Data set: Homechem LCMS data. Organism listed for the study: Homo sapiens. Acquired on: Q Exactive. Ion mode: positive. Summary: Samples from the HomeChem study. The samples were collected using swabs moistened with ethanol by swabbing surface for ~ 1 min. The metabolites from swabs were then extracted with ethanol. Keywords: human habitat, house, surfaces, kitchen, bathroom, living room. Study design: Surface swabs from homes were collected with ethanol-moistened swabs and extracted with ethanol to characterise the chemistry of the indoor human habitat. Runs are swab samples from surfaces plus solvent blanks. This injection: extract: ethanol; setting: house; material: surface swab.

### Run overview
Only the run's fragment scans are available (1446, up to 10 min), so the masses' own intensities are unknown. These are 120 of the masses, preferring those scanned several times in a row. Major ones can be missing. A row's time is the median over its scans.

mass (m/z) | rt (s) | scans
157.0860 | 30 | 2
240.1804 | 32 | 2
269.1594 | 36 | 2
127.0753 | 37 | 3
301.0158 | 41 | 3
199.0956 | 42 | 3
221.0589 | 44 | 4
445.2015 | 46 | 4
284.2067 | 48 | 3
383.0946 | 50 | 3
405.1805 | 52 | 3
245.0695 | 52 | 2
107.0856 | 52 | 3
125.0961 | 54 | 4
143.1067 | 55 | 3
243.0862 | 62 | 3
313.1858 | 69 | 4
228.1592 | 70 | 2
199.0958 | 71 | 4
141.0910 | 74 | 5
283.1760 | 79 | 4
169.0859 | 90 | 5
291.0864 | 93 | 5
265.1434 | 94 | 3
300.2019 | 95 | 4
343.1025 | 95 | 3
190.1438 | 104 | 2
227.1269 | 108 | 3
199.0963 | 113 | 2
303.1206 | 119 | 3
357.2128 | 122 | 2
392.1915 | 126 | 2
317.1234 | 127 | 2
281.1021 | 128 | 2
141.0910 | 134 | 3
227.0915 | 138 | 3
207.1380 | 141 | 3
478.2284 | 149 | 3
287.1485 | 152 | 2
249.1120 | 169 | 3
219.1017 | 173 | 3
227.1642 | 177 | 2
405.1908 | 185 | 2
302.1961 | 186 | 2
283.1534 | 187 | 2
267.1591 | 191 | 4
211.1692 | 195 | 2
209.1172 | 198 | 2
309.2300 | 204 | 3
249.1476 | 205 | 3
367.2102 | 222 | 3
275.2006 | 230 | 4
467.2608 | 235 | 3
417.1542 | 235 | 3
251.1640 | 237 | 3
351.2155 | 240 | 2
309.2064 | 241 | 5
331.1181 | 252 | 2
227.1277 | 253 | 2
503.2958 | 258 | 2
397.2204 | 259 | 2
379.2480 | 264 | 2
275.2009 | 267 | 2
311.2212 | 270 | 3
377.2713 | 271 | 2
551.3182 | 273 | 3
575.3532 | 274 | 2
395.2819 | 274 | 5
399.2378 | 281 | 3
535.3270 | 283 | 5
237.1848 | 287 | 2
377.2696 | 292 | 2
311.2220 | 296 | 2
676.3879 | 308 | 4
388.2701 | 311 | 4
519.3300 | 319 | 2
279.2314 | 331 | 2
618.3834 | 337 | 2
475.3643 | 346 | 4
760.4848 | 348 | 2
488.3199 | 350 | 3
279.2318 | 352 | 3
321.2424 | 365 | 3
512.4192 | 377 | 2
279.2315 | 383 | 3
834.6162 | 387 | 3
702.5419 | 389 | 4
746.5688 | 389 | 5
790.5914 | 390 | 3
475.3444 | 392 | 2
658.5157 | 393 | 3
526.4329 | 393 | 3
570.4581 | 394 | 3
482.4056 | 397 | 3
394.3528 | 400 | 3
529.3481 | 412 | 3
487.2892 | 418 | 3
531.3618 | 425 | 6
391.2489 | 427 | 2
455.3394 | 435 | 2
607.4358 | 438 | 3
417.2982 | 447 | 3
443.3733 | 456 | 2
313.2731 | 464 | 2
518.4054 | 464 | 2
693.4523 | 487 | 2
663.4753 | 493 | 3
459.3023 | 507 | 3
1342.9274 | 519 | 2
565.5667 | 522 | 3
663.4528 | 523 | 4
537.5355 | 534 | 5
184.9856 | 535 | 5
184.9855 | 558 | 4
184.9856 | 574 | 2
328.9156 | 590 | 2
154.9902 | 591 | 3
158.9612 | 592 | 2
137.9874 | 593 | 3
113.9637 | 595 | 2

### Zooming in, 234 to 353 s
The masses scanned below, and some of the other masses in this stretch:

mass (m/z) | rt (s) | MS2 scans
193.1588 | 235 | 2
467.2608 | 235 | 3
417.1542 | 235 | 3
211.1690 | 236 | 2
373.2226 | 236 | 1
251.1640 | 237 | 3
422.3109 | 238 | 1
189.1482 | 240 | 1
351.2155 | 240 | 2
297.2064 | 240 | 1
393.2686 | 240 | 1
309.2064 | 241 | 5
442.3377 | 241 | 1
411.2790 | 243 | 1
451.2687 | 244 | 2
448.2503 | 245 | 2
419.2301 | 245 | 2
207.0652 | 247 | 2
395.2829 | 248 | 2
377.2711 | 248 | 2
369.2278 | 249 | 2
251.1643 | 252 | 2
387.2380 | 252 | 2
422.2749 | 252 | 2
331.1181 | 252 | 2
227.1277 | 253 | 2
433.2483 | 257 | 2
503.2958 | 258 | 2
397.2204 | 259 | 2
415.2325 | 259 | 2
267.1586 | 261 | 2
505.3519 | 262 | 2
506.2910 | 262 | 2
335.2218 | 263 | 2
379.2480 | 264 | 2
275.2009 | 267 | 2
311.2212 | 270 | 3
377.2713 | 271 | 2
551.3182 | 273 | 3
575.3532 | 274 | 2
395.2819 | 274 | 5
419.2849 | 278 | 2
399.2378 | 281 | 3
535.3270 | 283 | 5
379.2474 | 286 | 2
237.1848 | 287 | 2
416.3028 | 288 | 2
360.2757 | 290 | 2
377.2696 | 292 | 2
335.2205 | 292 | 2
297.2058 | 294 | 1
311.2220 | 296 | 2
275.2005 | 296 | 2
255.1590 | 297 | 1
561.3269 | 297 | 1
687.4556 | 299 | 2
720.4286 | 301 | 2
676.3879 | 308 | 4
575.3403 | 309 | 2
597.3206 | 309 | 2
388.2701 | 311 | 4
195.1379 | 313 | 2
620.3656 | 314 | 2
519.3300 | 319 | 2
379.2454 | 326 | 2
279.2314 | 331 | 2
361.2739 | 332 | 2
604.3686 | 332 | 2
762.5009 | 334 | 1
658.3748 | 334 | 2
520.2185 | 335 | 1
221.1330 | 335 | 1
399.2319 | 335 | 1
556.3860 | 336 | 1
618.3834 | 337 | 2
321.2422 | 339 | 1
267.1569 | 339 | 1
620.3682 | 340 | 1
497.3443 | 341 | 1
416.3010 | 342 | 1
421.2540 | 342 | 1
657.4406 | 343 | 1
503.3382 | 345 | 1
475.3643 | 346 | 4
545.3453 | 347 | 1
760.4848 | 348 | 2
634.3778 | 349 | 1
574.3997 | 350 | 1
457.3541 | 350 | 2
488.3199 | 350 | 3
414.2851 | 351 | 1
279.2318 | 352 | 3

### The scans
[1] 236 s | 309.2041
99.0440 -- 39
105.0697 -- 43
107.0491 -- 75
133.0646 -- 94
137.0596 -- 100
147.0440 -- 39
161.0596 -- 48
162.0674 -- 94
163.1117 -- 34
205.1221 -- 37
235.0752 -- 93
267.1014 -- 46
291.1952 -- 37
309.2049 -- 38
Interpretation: Ion formula probably C18H29O4+. Confidence 0.79.
Fragment ions:
99.0440 = C5H7O2+
105.0697 = C8H9+
107.0491 = C7H7O+
133.0646 = C9H9O+
137.0596 = C8H9O2+
147.0440 = C9H7O2+
161.0596 = C10H9O2+
162.0674 = C10H10O2+•
163.1117 = C11H15O+
205.1221 = C13H17O2+
291.1952 = C18H27O3+ loss of H2O
309.2049 = precursor

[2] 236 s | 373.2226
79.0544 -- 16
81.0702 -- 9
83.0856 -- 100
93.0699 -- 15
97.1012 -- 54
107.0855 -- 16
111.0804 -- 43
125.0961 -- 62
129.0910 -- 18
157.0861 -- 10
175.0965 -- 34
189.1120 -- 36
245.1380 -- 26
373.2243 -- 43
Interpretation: Ion formula probably C19H33O7+. Confidence 0.88.
Fragment ions:
79.0544 = C6H7+
81.0702 = C6H9+
83.0856 = C6H11+
93.0699 = C7H9+
97.1012 = C7H13+
107.0855 = C8H11+
111.0804 = C7H11O+
125.0961 = C8H13O+
129.0910 = C7H13O2+
157.0861 = C8H13O3+
175.0965 = C8H15O4+
189.1120 = C9H17O4+
245.1380 = C12H21O5+
373.2243 = precursor

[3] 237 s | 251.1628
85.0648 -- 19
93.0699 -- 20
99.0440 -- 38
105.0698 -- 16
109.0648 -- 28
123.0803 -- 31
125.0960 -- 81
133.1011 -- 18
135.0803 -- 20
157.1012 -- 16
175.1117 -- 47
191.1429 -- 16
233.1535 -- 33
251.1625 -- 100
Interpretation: Small ions: 135.0803 C9H11O+, 133.1011 C10H13+, 125.0960 C8H13O+, 123.0803 C8H11O+, 109.0648 C7H9O+, 105.0698 C8H9+, 99.0440 C5H7O2+, 93.0699 C7H9+, 85.0648 C5H9O+.

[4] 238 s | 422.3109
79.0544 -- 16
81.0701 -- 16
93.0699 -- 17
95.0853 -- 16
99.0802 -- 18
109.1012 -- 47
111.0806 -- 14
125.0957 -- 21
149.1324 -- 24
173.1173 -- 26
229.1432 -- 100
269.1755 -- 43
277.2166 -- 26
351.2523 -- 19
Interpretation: Likely formula C21H40O7 ([M+NH4]+, ion C21H44NO7+). Confidence 0.92.
Fragment ions:
79.0544 = C6H7+
81.0701 = C6H9+
93.0699 = C7H9+
95.0853 = C7H11+
99.0802 = C6H11O+
109.1012 = C8H13+
111.0806 = C7H11O+
125.0957 = C8H13O+
149.1324 = C11H17+
173.1173 = C9H17O3+
229.1432 = C12H21O4+
277.2166 = C18H29O2+
351.2523 = C21H35O4+

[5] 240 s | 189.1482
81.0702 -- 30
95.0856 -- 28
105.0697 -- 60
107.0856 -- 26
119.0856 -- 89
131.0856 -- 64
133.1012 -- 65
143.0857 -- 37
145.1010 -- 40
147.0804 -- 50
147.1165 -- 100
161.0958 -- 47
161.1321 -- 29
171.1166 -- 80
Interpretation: Likely formula C10H20O3 ([M+H]+, ion C10H21O3+).

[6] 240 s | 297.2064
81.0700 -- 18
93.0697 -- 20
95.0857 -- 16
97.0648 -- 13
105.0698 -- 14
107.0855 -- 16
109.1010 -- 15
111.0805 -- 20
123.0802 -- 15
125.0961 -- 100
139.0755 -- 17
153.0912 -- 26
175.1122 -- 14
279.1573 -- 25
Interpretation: Likely formula C17H28O4 ([M+H]+, ion C17H29O4+). Confidence 0.76.
Fragment ions:
81.0700 = C6H9+
93.0697 = C7H9+
95.0857 = C7H11+
97.0648 = C6H9O+
105.0698 = C8H9+
107.0855 = C8H11+
109.1010 = C8H13+
111.0805 = C7H11O+
123.0802 = C8H11O+
125.0961 = C8H13O+
139.0755 = C8H11O2+
153.0912 = C9H13O2+

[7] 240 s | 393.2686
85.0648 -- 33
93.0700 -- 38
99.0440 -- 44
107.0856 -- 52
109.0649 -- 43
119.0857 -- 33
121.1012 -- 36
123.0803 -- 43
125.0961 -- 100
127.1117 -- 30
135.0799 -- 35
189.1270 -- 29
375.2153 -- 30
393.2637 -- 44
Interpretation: Small ions: 127.1117 C8H15O+, 125.0961 C8H13O+, 123.0803 C8H11O+, 121.1012 C9H13+, 119.0857 C9H11+, 109.0649 C7H9O+, 107.0856 C8H11+, 99.0440 C5H7O2+, 93.0700 C7H9+, 85.0648 C5H9O+.

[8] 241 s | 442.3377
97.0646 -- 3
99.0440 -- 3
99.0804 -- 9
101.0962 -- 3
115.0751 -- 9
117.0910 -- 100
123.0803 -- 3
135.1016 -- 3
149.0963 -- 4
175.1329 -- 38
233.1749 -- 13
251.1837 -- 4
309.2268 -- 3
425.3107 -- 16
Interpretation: [M+NH4]+ of C21H44O8, probably PPG (7), CC(O)COC(C)COC(C)COC(C)COC(C)COC(C)COC(C)CO. Confidence 0.74.
Possible structures for C21H44O8 [M+NH4]+ (probability):
PPG (7), CC(O)COC(C)COC(C)COC(C)COC(C)COC(C)COC(C)CO (74%)
CC(O)COCC(C)OCC(C)OCC(C)OCC(C)OCC(C)OCC(C)O (4%)
none of these (22%)
Fragment ions:
99.0804 = C6H11O+
115.0751 = C6H11O2+
117.0910 = C6H13O2+
175.1329 = C9H19O3+
233.1749 = C12H25O4+
425.3107 = C21H45O8+ loss of NH3

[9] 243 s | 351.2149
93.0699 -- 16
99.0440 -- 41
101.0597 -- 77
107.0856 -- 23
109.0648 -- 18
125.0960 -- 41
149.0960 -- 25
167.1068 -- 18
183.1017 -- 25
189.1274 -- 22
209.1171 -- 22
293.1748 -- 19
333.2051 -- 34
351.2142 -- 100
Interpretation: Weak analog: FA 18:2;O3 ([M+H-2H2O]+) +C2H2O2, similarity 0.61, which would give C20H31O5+. Neutral losses: H2O to 333.2051. Small ions: 167.1068 C10H15O2+, 149.0960 C10H13O+, 125.0960 C8H13O+, 109.0648 C7H9O+, 107.0856 C8H11+, 101.0597 C5H9O2+, 99.0440 C5H7O2+, 93.0699 C7H9+.

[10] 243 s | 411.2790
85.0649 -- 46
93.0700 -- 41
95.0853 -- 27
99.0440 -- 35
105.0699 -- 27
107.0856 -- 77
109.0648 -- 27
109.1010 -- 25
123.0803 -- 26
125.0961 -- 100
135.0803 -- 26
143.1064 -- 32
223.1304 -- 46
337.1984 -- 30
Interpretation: Small ions: 143.1064 C8H15O2+, 135.0803 C9H11O+, 125.0961 C8H13O+, 123.0803 C8H11O+, 109.1010 C8H13+, 109.0648 C7H9O+, 107.0856 C8H11+, 105.0699 C8H9+, 99.0440 C5H7O2+, 95.0853 C7H11+, 93.0700 C7H9+, 85.0649 C5H9O+.

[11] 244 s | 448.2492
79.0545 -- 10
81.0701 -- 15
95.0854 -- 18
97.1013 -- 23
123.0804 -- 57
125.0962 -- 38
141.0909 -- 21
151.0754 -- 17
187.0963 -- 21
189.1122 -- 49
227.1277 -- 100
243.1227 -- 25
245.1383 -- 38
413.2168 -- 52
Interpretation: Small ions: 141.0909 C8H13O2+, 125.0962 C8H13O+, 123.0804 C8H11O+, 97.1013 C7H13+, 95.0854 C7H11+, 81.0701 C6H9+, 79.0545 C6H7+.

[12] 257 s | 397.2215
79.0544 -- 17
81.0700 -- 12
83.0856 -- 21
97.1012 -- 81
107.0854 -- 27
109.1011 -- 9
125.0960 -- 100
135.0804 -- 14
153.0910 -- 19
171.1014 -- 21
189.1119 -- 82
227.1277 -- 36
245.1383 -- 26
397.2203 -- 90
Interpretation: Ion formula probably C21H33O7+. This ion alone may not settle the call. Confidence 0.88.
Fragment ions:
79.0544 = C6H7+
81.0700 = C6H9+
83.0856 = C6H11+
97.1012 = C7H13+
107.0854 = C8H11+
109.1011 = C8H13+
125.0960 = C8H13O+
135.0804 = C9H11O+
153.0910 = C9H13O2+
171.1014 = C9H15O3+
189.1119 = C9H17O4+
227.1277 = C12H19O4+
245.1383 = C12H21O5+
397.2203 = precursor

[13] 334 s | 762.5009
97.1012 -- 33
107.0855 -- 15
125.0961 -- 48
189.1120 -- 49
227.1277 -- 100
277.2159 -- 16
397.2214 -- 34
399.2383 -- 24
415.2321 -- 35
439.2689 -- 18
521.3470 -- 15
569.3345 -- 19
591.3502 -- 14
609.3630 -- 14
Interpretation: Likely formula C39H68O13 ([M+NH4]+, ion C39H72NO13+). Confidence 0.75.
Fragment ions:
97.1012 = C7H13+
107.0855 = C8H11+
125.0961 = C8H13O+
189.1120 = C9H17O4+
227.1277 = C12H19O4+
277.2159 = C18H29O2+
397.2214 = C21H33O7+
399.2383 = C21H35O7+
415.2321 = C21H35O8+
439.2689 = C24H39O7+

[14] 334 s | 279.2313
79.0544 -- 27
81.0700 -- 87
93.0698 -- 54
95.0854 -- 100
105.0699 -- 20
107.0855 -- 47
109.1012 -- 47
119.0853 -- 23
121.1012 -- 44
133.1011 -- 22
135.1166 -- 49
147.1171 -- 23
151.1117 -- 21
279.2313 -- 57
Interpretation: Composition C18H31O2+; not identified further. Confidence 1.00.
Fragment ions:
79.0544 = C6H7+
81.0700 = C6H9+
93.0698 = C7H9+
95.0854 = C7H11+
105.0699 = C8H9+
107.0855 = C8H11+
109.1012 = C8H13+
119.0853 = C9H11+
121.1012 = C9H13+
133.1011 = C10H13+
135.1166 = C10H15+
147.1171 = C11H15+
151.1117 = C10H15O+
279.2313 = precursor

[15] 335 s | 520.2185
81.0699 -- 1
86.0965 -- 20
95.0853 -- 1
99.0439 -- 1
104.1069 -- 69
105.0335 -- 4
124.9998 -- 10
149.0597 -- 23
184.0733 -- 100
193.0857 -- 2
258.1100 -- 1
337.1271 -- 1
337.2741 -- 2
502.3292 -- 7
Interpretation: Candidate ion formulas, none certain: C26H34NO10+ 0.57. Assuming C26H34NO10+: assigned product ions: 149.0597 C9H9O2+, 105.0335 C7H5O+.

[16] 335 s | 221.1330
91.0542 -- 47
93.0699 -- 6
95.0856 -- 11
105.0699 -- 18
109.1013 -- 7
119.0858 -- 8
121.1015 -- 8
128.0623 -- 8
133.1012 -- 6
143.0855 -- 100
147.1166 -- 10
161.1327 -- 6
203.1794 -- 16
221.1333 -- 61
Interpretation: Ion formula probably C17H17+. Confidence 0.88.
Fragment ions:
91.0542 = C7H7+
93.0699 = C7H9+
95.0856 = C7H11+
105.0699 = C8H9+
119.0858 = C9H11+
121.1015 = C9H13+
133.1012 = C10H13+ loss of C7H4
143.0855 = C11H11+ loss of C6H6
221.1333 = precursor

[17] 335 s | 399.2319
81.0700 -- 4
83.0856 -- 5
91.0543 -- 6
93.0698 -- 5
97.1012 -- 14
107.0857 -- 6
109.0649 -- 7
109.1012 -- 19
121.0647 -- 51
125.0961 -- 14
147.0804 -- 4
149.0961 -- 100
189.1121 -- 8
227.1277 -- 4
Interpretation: Candidate ion formulas, none certain: C28H31O2+ 0.71; C20H35N2O4S+ 0.10. Assuming C28H31O2+: fragment formulas: 149.0961 C10H13O+, 147.0804 C10H11O+, 125.0961 C8H13O+, 121.0647 C8H9O+, 109.1012 C8H13+, 109.0649 C7H9O+, 107.0857 C8H11+, 97.1012 C7H13+, 93.0698 C7H9+, 91.0543 C7H7+, 83.0856 C6H11+.

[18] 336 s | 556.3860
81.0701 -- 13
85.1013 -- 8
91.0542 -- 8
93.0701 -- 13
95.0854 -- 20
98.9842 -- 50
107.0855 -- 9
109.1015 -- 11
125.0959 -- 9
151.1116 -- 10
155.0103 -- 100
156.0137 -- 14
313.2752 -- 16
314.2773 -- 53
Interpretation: Small ions: 151.1116 C10H15O+, 125.0959 C8H13O+, 109.1015 C8H13+, 107.0855 C8H11+, 95.0854 C7H11+, 93.0701 C7H9+, 91.0542 C7H7+, 85.1013 C6H13+, 81.0701 C6H9+.

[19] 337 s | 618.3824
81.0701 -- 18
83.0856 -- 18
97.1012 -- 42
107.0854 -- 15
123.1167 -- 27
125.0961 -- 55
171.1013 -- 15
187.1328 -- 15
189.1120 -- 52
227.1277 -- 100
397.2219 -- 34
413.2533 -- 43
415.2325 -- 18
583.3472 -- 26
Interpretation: Ion formula probably C31H56NO11+.
Fragment ions:
81.0701 = C6H9+
83.0856 = C6H11+
97.1012 = C7H13+
107.0854 = C8H11+
123.1167 = C9H15+
125.0961 = C8H13O+
171.1013 = C9H15O3+
187.1328 = C10H19O3+
189.1120 = C9H17O4+
227.1277 = C12H19O4+
397.2219 = C21H33O7+
413.2533 = C22H37O7+
415.2325 = C21H35O8+
583.3472 = C31H51O10+ loss of H2O + NH3

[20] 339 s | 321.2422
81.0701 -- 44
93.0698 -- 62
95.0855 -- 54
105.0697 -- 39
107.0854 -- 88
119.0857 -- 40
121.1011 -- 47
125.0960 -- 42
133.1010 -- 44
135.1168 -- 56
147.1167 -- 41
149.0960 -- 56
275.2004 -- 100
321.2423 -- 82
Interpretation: Tentatively the lipid FA 18:4;O ethyl ester (C20H32O3, [M+H]+). Confidence 0.68.
Fragment ions:
81.0701 = C6H9+
93.0698 = C7H9+
95.0855 = C7H11+
105.0697 = C8H9+
107.0854 = C8H11+
119.0857 = C9H11+
121.1011 = C9H13+
125.0960 = C8H13O+
133.1010 = C10H13+
135.1168 = C10H15+
147.1167 = C11H15+
149.0960 = C10H13O+
275.2004 = C18H27O2+ loss of C2H6O
321.2423 = precursor

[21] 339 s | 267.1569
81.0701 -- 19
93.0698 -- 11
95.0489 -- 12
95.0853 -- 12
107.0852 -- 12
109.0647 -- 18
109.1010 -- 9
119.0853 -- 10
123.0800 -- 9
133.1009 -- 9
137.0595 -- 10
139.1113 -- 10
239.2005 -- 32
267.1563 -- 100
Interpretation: Composition C13H24NaO4+; not identified further. This ion alone may not settle the call. Confidence 0.94.
Fragment ions:
81.0701 = C6H9+
93.0698 = C7H9+
95.0489 = C6H7O+
95.0853 = C7H11+
107.0852 = C8H11+
109.0647 = C7H9O+
109.1010 = C8H13+
119.0853 = C9H11+
123.0800 = C8H11O+
133.1009 = C10H13+
137.0595 = C8H9O2+
139.1113 = C9H15O+
267.1563 = precursor

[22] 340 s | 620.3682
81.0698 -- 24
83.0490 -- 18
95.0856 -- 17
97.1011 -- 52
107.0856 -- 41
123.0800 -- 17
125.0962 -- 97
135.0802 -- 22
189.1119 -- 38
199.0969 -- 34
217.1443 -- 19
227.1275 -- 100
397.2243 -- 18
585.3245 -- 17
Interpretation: Small ions: 135.0802 C9H11O+, 125.0962 C8H13O+, 123.0800 C8H11O+, 107.0856 C8H11+, 97.1011 C7H13+, 95.0856 C7H11+, 83.0490 C5H7O+, 81.0698 C6H9+.

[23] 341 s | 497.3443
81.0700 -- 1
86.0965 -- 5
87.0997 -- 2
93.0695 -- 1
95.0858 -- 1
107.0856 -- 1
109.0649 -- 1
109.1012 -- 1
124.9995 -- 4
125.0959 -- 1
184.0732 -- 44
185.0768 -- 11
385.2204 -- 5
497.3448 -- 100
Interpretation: Ion formula probably C24H51NO7P+. The selected precursor is its M+1 isotope peak. Confidence 0.73.

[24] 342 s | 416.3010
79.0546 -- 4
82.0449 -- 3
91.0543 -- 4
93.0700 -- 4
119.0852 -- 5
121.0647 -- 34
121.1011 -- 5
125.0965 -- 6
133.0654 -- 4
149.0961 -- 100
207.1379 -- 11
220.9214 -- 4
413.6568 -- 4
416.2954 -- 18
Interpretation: Ion formula probably C22H42NO6+. Confidence 0.67.
Fragment ions:
79.0546 = C6H7+
93.0700 = C7H9+
119.0852 = C9H11+
121.0647 = C8H9O+
121.1011 = C9H13+
125.0965 = C8H13O+
133.0654 = C9H9O+
149.0961 = C10H13O+
207.1379 = C13H19O2+

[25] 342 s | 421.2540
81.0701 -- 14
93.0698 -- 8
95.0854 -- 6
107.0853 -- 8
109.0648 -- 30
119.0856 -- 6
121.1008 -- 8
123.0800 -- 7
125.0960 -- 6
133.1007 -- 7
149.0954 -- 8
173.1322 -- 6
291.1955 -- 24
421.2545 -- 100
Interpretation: Candidate ion formulas, none certain: C19H37N2O8+ 0.39. Small ions: 173.1322 C13H17+, 133.1007 C10H13+, 125.0960 C8H13O+, 123.0800 C8H11O+, 121.1008 C9H13+, 119.0856 C9H11+, 109.0648 C7H9O+, 107.0853 C8H11+, 95.0854 C7H11+, 93.0698 C7H9+, 81.0701 C6H9+.

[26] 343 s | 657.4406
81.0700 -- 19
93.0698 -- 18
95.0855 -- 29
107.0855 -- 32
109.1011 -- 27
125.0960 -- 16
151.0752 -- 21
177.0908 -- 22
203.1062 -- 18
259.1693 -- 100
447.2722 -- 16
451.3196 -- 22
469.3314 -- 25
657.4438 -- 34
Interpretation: Small ions: 125.0960 C8H13O+, 109.1011 C8H13+, 107.0855 C8H11+, 95.0855 C7H11+, 93.0698 C7H9+, 81.0700 C6H9+.

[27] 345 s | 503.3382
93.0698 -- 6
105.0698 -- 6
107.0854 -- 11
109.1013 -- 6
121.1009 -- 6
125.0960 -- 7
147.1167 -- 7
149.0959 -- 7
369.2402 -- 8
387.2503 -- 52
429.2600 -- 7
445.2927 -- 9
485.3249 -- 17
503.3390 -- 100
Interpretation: Ion formula probably C30H47O6+. A better scan would help confirm this.

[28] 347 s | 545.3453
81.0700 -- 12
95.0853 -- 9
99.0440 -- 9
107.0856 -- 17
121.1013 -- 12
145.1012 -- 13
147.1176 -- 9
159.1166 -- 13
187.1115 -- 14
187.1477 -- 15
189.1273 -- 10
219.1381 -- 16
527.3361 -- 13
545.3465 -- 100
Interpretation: Likely formula C30H50O7 ([M+Na]+, ion C30H50NaO7+). Confidence 0.78.
Fragment ions:
81.0700 = C6H9+
95.0853 = C7H11+
99.0440 = C5H7O2+
107.0856 = C8H11+
121.1013 = C9H13+
145.1012 = C11H13+
147.1176 = C11H15+
159.1166 = C12H15+
187.1115 = C13H15O+
187.1477 = C14H19+
189.1273 = C13H17O+
219.1381 = C14H19O2+
527.3361 = C30H48NaO6+ loss of H2O
545.3465 = precursor

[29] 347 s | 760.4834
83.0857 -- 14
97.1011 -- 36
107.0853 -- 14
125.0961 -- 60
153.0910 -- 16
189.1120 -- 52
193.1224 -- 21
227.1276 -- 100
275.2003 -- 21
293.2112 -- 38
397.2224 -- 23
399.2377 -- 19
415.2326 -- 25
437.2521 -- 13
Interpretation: Likely formula C39H66O13 ([M+NH4]+, ion C39H70NO13+). Confidence 0.88.
Fragment ions:
83.0857 = C6H11+
97.1011 = C7H13+
107.0853 = C8H11+
125.0961 = C8H13O+
153.0910 = C9H13O2+
189.1120 = C9H17O4+
193.1224 = C12H17O2+
227.1276 = C12H19O4+
275.2003 = C18H27O2+
293.2112 = C18H29O3+
397.2224 = C21H33O7+
399.2377 = C21H35O7+
415.2326 = C21H35O8+
437.2521 = C24H37O7+

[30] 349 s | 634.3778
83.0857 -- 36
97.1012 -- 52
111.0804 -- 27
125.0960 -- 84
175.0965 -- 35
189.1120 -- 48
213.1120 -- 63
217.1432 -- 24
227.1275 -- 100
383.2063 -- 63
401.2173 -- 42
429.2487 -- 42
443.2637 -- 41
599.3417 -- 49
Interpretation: Likely formula C31H52O12 ([M+NH4]+, ion C31H56NO12+). Confidence 0.88.
Fragment ions:
83.0857 = C6H11+
97.1012 = C7H13+
111.0804 = C7H11O+
125.0960 = C8H13O+
175.0965 = C8H15O4+
189.1120 = C9H17O4+
213.1120 = C11H17O4+
217.1432 = C11H21O4+
227.1275 = C12H19O4+
383.2063 = C20H31O7+
401.2173 = C20H33O8+
429.2487 = C22H37O8+
443.2637 = C23H39O8+
599.3417 = C31H51O11+ loss of H2O + NH3

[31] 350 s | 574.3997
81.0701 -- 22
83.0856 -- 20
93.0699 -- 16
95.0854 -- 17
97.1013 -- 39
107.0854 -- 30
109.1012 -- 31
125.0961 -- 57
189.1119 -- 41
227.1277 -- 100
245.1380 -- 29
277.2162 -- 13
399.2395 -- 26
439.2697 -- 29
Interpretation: Small ions: 125.0961 C8H13O+, 109.1012 C8H13+, 107.0854 C8H11+, 97.1013 C7H13+, 95.0854 C7H11+, 93.0699 C7H9+, 83.0856 C6H11+, 81.0701 C6H9+.

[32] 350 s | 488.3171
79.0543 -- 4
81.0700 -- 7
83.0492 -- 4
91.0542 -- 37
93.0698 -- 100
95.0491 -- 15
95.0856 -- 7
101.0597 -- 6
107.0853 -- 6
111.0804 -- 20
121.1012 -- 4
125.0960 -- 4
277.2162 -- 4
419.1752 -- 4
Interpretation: Candidate ion formulas, none certain: C32H42NO3+ 0.29. Small ions: 111.0804 C7H11O+, 107.0853 C8H11+, 101.0597 C5H9O2+, 95.0856 C7H11+, 95.0491 C6H7O+, 93.0698 C7H9+, 91.0542 C7H7+, 81.0700 C6H9+. Commonly read as 91.0542 (benzyl or tropylium), though other structures fit.

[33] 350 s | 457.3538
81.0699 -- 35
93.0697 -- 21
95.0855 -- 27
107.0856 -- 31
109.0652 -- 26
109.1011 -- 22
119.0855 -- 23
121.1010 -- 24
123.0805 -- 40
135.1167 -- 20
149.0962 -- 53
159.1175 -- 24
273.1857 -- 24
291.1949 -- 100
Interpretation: Candidate ion formulas, none certain: C27H45N4O2+ 0.44. Small ions: 149.0962 C10H13O+, 135.1167 C10H15+, 123.0805 C8H11O+, 121.1010 C9H13+, 119.0855 C9H11+, 109.1011 C8H13+, 109.0652 C7H9O+, 107.0856 C8H11+, 95.0855 C7H11+, 93.0697 C7H9+, 81.0699 C6H9+.

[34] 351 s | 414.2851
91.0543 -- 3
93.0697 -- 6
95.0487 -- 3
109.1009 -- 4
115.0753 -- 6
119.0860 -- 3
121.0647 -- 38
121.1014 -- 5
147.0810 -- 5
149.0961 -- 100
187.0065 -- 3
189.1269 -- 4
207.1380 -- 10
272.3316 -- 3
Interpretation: Candidate ion formulas, none certain: C22H40NO6+ 0.88. Assuming C22H40NO6+: peaks explained: 207.1380 C13H19O2+, 189.1269 C13H17O+, 149.0961 C10H13O+, 147.0810 C10H11O+, 121.1014 C9H13+, 121.0647 C8H9O+, 115.0753 C6H11O2+, 93.0697 C7H9+.

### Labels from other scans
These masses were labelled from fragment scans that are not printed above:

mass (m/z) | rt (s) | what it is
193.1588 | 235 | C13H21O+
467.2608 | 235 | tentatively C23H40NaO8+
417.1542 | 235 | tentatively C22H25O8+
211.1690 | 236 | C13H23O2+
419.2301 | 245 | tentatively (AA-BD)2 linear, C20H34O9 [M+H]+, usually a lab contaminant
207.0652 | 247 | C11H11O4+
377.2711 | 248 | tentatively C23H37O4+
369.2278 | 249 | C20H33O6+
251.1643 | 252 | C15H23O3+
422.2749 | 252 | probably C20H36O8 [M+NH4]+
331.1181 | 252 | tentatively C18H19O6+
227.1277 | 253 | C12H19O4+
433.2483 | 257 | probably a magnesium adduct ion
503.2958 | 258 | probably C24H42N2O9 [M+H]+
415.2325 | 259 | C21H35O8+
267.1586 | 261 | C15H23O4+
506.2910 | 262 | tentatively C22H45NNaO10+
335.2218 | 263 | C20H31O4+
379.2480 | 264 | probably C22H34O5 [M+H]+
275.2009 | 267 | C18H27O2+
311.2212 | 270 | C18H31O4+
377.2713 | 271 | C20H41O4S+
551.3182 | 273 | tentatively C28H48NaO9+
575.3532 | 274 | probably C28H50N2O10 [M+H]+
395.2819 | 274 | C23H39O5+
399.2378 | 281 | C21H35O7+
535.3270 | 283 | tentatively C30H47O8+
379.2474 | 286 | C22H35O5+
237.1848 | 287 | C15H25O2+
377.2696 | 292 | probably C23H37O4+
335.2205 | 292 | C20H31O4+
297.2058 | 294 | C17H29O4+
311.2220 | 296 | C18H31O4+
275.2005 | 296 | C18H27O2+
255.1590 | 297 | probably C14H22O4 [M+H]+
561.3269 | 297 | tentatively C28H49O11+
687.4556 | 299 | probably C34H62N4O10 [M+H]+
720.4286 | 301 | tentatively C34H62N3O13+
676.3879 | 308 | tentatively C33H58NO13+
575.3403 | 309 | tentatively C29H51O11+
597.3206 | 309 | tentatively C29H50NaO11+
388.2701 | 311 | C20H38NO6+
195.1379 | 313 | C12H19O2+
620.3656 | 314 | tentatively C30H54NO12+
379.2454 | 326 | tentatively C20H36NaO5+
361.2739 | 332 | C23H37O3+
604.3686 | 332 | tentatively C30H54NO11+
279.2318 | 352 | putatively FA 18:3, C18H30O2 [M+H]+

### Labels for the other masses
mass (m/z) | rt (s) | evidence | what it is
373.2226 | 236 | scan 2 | tentatively C19H33O7+
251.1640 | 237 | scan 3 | no label
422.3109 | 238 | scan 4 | probably C21H40O7 [M+NH4]+
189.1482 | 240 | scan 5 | probably C10H20O3 [M+H]+
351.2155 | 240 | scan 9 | no label
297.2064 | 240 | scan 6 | probably C17H28O4 [M+H]+
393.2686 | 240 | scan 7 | no label
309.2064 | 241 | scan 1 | tentatively C18H29O4+
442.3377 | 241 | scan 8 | likely PPG (7), C21H44O8 [M+NH4]+, usually a lab contaminant
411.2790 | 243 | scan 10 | no label
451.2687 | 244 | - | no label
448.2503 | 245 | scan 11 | no label
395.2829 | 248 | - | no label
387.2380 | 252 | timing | probably [M+H-H2O]+ of the molecule that gives 422.2749 (C20H36O8)
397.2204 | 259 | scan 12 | tentatively C21H33O7+
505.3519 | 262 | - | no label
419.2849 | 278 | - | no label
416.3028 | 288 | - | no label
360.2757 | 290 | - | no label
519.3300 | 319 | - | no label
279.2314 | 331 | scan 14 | C18H31O2+
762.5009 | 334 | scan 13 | probably C39H68O13 [M+NH4]+
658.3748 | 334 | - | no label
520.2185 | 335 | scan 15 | no label
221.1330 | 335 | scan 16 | tentatively C17H17+
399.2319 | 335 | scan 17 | no label
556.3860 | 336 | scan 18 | no label
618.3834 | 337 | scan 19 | tentatively C31H56NO11+
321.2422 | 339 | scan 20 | tentatively FA 18:4;O ethyl ester, C20H32O3 [M+H]+
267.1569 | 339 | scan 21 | probably C13H24NaO4+
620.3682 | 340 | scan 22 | no label
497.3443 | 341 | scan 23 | perhaps an isotope peak of C24H51NO7P+
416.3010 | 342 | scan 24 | tentatively C22H42NO6+
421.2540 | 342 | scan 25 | no label
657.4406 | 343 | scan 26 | no label
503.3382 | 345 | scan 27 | tentatively C30H47O6+
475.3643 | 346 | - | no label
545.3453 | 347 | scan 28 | probably C30H50O7 [M+Na]+
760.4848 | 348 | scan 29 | probably C39H66O13 [M+NH4]+
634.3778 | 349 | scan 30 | probably C31H52O12 [M+NH4]+
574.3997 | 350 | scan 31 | no label
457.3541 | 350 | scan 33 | no label
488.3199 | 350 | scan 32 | no label
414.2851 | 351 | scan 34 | no label

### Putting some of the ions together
- At 252 s, 2 masses probably come from one molecule, C20H36O8: 422.2749 [M+NH4]+ and 387.2380 [M+H-H2O]+.